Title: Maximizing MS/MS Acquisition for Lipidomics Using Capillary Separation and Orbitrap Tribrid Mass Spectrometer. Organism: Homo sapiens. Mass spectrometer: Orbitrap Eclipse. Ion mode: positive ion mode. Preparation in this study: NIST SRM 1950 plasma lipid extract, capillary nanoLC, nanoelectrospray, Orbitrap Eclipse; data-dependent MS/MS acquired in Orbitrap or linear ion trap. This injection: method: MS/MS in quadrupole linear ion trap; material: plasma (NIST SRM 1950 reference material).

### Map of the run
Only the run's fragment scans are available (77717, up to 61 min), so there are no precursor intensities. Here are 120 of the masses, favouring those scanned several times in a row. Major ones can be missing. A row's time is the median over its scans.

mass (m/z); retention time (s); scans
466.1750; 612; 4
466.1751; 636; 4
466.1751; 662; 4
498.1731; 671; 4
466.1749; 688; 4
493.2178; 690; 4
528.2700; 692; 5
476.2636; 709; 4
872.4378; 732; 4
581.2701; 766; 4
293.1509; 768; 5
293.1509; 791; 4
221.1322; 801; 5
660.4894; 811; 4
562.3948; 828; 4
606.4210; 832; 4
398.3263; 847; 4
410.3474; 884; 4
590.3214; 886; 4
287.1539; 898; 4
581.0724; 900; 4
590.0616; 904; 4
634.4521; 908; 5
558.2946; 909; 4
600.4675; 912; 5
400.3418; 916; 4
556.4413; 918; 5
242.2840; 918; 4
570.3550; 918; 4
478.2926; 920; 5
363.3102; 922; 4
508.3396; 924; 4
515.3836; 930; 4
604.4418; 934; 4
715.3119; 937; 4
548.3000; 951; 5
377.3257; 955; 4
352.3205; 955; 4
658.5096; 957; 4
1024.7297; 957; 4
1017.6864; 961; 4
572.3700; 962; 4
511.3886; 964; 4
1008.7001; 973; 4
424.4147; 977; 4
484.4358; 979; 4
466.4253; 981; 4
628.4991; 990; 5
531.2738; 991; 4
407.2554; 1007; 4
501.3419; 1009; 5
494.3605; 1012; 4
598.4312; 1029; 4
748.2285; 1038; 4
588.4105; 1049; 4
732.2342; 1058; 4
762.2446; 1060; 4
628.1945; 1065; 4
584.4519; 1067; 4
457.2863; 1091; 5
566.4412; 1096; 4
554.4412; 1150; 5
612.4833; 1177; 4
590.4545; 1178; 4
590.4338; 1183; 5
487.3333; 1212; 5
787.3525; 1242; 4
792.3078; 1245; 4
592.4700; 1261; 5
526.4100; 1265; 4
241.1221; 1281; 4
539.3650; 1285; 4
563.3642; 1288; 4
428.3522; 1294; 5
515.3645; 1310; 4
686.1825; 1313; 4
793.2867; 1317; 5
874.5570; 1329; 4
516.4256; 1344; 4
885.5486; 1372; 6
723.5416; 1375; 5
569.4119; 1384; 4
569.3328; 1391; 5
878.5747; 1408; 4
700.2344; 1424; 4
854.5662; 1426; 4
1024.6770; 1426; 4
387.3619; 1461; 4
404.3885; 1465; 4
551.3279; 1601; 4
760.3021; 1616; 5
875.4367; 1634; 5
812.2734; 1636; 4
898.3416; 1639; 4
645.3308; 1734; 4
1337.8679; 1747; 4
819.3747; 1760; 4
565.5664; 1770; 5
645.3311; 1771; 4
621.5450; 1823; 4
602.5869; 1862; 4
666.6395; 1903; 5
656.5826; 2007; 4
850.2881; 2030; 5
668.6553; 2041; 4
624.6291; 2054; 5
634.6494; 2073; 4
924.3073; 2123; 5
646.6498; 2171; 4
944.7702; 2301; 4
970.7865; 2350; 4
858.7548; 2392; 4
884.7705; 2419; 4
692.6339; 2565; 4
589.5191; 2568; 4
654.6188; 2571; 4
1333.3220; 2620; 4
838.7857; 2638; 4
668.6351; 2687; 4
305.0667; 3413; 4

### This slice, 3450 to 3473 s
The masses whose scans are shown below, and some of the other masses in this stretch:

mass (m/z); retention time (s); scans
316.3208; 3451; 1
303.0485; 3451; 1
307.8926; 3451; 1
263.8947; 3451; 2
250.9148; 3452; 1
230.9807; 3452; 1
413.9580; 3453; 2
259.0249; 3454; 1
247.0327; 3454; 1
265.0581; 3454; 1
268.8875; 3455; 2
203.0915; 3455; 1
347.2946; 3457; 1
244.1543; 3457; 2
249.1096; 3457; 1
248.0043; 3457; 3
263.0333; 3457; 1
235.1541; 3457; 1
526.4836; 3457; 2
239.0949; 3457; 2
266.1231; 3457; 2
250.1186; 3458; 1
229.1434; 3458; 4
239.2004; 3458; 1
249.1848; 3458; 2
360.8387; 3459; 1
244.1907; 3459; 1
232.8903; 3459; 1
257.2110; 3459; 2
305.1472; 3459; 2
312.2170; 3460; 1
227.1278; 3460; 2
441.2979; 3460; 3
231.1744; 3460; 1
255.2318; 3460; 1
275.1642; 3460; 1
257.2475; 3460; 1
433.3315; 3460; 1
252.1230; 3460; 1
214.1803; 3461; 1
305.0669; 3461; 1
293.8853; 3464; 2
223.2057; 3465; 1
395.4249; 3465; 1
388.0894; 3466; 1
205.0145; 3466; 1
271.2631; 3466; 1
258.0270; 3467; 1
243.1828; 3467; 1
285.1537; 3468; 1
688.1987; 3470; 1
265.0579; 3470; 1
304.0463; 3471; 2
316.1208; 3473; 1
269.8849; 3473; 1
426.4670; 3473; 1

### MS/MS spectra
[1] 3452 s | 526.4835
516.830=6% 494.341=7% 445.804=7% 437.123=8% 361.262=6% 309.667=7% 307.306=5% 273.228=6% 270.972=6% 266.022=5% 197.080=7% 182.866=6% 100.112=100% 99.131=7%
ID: Tentative composition C32H64NO4+. Estimated probability 0.82.
Peak formulas, by exact mass: 100.112 C6H14N+

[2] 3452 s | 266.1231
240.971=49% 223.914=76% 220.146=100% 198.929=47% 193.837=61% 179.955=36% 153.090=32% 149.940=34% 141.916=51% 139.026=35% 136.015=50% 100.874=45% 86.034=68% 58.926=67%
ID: Not annotated.

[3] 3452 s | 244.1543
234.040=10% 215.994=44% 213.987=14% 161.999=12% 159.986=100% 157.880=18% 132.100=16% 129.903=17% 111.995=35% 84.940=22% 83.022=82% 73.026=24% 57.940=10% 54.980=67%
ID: Tentative composition C12H22NO4+. Some main peaks are unassigned, so the spectrum may be mixed.

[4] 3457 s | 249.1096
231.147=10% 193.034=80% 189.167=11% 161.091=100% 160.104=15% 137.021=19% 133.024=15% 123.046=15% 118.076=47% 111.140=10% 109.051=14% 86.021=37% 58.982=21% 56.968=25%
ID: Composition C12H18NaO4+; not identified further. Another ion of the same compound would help confirm this. Some main peaks are unassigned, so the spectrum may be mixed.

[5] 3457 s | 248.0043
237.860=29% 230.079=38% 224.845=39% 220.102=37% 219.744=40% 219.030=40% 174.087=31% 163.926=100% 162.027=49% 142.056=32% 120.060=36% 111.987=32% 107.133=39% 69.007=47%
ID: Unassigned.

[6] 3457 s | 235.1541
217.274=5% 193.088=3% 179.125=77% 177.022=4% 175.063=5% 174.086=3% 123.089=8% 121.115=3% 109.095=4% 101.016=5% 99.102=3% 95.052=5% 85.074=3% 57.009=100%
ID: Composition C11H23O5+; not identified further. A better scan would help confirm this.

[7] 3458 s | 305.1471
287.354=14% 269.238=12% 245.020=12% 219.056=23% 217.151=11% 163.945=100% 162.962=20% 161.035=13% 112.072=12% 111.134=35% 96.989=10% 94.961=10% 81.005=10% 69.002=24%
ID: Tentative composition C14H22N2NaO4+. Another ion of the same compound would help confirm this. Some main peaks are unassigned, so the spectrum may be mixed.

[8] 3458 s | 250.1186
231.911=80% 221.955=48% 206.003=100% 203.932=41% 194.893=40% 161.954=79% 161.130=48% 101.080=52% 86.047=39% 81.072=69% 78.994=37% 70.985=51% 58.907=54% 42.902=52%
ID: Unassigned.

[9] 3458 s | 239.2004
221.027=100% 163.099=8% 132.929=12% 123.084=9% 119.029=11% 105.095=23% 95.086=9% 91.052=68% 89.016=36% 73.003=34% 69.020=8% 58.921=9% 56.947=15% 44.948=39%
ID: Tentative composition C15H27O2+. A better scan would help confirm this. Some main peaks are unassigned, so the spectrum may be mixed.

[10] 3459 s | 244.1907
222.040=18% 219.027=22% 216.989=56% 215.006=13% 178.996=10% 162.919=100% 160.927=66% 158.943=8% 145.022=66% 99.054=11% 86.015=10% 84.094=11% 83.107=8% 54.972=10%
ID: Tentative composition C13H26NO3+. Some main peaks are unassigned, so the spectrum may be mixed.

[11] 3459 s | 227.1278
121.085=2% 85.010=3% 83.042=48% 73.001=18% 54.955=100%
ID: Composition C12H19O4+; not identified further. A better scan would help confirm this. Some main peaks are unassigned, so the spectrum may be mixed.

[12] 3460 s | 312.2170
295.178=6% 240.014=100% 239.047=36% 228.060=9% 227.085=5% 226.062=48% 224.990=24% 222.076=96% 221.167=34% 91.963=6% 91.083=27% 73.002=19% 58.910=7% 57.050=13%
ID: Tentative composition C17H30NO4+. Some main peaks are unassigned, so the spectrum may be mixed.

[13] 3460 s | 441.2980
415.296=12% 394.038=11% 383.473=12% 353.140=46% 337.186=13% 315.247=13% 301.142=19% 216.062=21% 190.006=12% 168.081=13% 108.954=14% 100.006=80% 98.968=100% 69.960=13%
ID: Tentative composition C26H42NaO4+. Some main peaks are unassigned, so the spectrum may be mixed.

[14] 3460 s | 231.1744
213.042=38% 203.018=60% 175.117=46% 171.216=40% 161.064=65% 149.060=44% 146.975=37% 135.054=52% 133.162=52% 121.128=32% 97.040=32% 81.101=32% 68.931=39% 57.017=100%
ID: Tentative composition C16H23O+. Another ion of the same compound would help confirm this. Some main peaks are unassigned, so the spectrum may be mixed.

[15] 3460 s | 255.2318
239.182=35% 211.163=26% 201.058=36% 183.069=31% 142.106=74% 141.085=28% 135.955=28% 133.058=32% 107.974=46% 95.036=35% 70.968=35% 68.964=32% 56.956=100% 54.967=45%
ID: Tentative composition C16H31O2+. Some main peaks are unassigned, so the spectrum may be mixed.

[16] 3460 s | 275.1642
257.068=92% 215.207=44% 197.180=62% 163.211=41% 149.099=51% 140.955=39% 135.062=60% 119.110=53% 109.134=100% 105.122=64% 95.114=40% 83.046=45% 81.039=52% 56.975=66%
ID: Unassigned.

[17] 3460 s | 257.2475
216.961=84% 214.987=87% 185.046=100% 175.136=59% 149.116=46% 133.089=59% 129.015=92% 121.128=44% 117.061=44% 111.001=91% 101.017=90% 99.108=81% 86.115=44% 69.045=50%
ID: Tentative composition C16H33O2+. Some main peaks are unassigned, so the spectrum may be mixed.

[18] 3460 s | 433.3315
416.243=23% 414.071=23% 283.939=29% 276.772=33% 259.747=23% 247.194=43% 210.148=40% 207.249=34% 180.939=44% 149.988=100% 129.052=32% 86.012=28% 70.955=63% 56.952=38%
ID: Tentative composition C27H45O4+. A better scan would help confirm this. Some main peaks are unassigned, so the spectrum may be mixed.

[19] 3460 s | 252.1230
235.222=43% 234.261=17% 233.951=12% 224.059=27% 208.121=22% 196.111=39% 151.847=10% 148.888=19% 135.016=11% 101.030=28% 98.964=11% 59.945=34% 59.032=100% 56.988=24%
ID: Tentative composition C13H18NO4+. Some main peaks are unassigned, so the spectrum may be mixed.

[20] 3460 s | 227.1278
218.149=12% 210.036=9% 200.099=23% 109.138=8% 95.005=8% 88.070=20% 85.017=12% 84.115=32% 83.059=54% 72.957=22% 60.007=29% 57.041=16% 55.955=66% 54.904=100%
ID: Composition C12H19O4+; not identified further. A better scan would help confirm this. Some main peaks are unassigned, so the spectrum may be mixed.

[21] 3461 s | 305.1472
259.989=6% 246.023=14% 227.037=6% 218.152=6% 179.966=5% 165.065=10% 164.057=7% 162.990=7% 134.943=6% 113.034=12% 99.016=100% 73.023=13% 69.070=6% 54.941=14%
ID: Tentative composition C14H22N2NaO4+. Estimated probability 0.57.
Peak formulas, by exact mass: 165.065 C8H9N2O2+; 113.034 C4H5N2O2+; 69.070 C5H9+

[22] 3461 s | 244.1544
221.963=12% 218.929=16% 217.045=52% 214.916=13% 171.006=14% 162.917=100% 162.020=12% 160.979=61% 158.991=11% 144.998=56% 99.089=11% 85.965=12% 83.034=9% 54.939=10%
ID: Tentative composition C12H22NO4+. Some main peaks are unassigned, so the spectrum may be mixed.

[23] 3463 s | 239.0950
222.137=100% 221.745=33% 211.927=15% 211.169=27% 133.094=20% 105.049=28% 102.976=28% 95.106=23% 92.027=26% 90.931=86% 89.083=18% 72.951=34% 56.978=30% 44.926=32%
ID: No confident match or formula.

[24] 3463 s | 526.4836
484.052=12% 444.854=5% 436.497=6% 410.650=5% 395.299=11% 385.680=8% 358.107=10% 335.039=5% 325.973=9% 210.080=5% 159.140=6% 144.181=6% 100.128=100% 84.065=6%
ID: Tentative composition C32H64NO4+. A better scan would help confirm this. Some main peaks are unassigned, so the spectrum may be mixed.

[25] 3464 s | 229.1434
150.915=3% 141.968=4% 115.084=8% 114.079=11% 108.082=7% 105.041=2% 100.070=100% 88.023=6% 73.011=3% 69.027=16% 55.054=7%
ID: Tentative composition C12H21O4+. Another ion of the same compound would help confirm this. Some main peaks are unassigned, so the spectrum may be mixed.

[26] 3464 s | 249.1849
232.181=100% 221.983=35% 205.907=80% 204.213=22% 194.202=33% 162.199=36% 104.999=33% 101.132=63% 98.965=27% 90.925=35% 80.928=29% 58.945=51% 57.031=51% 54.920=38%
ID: Tentative composition C16H25O2+. Some main peaks are unassigned, so the spectrum may be mixed.

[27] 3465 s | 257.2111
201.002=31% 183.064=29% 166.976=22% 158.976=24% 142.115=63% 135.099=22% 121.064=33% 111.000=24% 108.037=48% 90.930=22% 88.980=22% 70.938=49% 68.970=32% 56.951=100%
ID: No confident match or formula.

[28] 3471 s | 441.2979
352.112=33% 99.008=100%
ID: Tentative composition C26H42NaO4+. Another ion of the same compound would help confirm this. Estimated probability 0.71.
Peak formulas, by exact mass: 99.008 C4H3O3+

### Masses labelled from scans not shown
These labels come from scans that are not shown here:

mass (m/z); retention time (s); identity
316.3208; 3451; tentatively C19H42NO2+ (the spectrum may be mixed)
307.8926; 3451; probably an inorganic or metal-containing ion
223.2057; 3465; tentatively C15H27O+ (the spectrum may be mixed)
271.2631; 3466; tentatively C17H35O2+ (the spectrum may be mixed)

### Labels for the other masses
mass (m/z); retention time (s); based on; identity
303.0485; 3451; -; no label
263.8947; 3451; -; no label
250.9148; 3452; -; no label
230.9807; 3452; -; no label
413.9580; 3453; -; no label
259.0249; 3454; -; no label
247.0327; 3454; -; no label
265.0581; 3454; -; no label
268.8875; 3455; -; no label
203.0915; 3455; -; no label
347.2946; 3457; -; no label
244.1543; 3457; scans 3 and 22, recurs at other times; tentatively C12H22NO4+ (the spectrum may be mixed) (perhaps background, or a peak's tail)
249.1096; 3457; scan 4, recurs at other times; probably C12H18NaO4+ (the spectrum may be mixed) (perhaps background, or a peak's tail)
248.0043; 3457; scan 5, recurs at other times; no label (perhaps background, or a peak's tail)
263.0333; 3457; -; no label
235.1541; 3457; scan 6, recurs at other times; probably C11H23O5+ (perhaps background, or a peak's tail)
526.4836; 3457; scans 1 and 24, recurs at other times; tentatively C32H64NO4+ (perhaps background, or a peak's tail)
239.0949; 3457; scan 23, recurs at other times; no label (perhaps background, or a peak's tail)
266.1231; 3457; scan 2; no label
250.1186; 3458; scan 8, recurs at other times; no label (perhaps background, or a peak's tail)
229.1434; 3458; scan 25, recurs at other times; tentatively C12H21O4+ (the spectrum may be mixed) (perhaps background, or a peak's tail)
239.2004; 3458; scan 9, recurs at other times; tentatively C15H27O2+ (the spectrum may be mixed) (perhaps background, or a peak's tail)
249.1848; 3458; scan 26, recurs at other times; tentatively C16H25O2+ (the spectrum may be mixed) (perhaps background, or a peak's tail)
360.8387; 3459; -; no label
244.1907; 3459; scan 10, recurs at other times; tentatively C13H26NO3+ (the spectrum may be mixed) (perhaps background, or a peak's tail)
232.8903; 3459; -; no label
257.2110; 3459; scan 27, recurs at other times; no label (perhaps background, or a peak's tail)
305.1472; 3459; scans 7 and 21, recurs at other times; tentatively C14H22N2NaO4+ (the spectrum may be mixed) (perhaps background, or a peak's tail)
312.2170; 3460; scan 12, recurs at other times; tentatively C17H30NO4+ (the spectrum may be mixed) (perhaps background, or a peak's tail)
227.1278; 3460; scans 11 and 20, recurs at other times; probably C12H19O4+ (the spectrum may be mixed) (perhaps background, or a peak's tail)
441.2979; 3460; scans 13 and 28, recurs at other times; tentatively C26H42NaO4+ (the spectrum may be mixed) (perhaps background, or a peak's tail)
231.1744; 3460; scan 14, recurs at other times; tentatively C16H23O+ (the spectrum may be mixed) (perhaps background, or a peak's tail)
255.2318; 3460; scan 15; tentatively C16H31O2+ (the spectrum may be mixed)
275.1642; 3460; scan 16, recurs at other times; no label (perhaps background, or a peak's tail)
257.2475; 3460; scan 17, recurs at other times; tentatively C16H33O2+ (the spectrum may be mixed) (perhaps background, or a peak's tail)
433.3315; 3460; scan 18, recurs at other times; tentatively C27H45O4+ (the spectrum may be mixed) (perhaps background, or a peak's tail)
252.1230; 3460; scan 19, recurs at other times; tentatively C13H18NO4+ (the spectrum may be mixed) (perhaps background, or a peak's tail)
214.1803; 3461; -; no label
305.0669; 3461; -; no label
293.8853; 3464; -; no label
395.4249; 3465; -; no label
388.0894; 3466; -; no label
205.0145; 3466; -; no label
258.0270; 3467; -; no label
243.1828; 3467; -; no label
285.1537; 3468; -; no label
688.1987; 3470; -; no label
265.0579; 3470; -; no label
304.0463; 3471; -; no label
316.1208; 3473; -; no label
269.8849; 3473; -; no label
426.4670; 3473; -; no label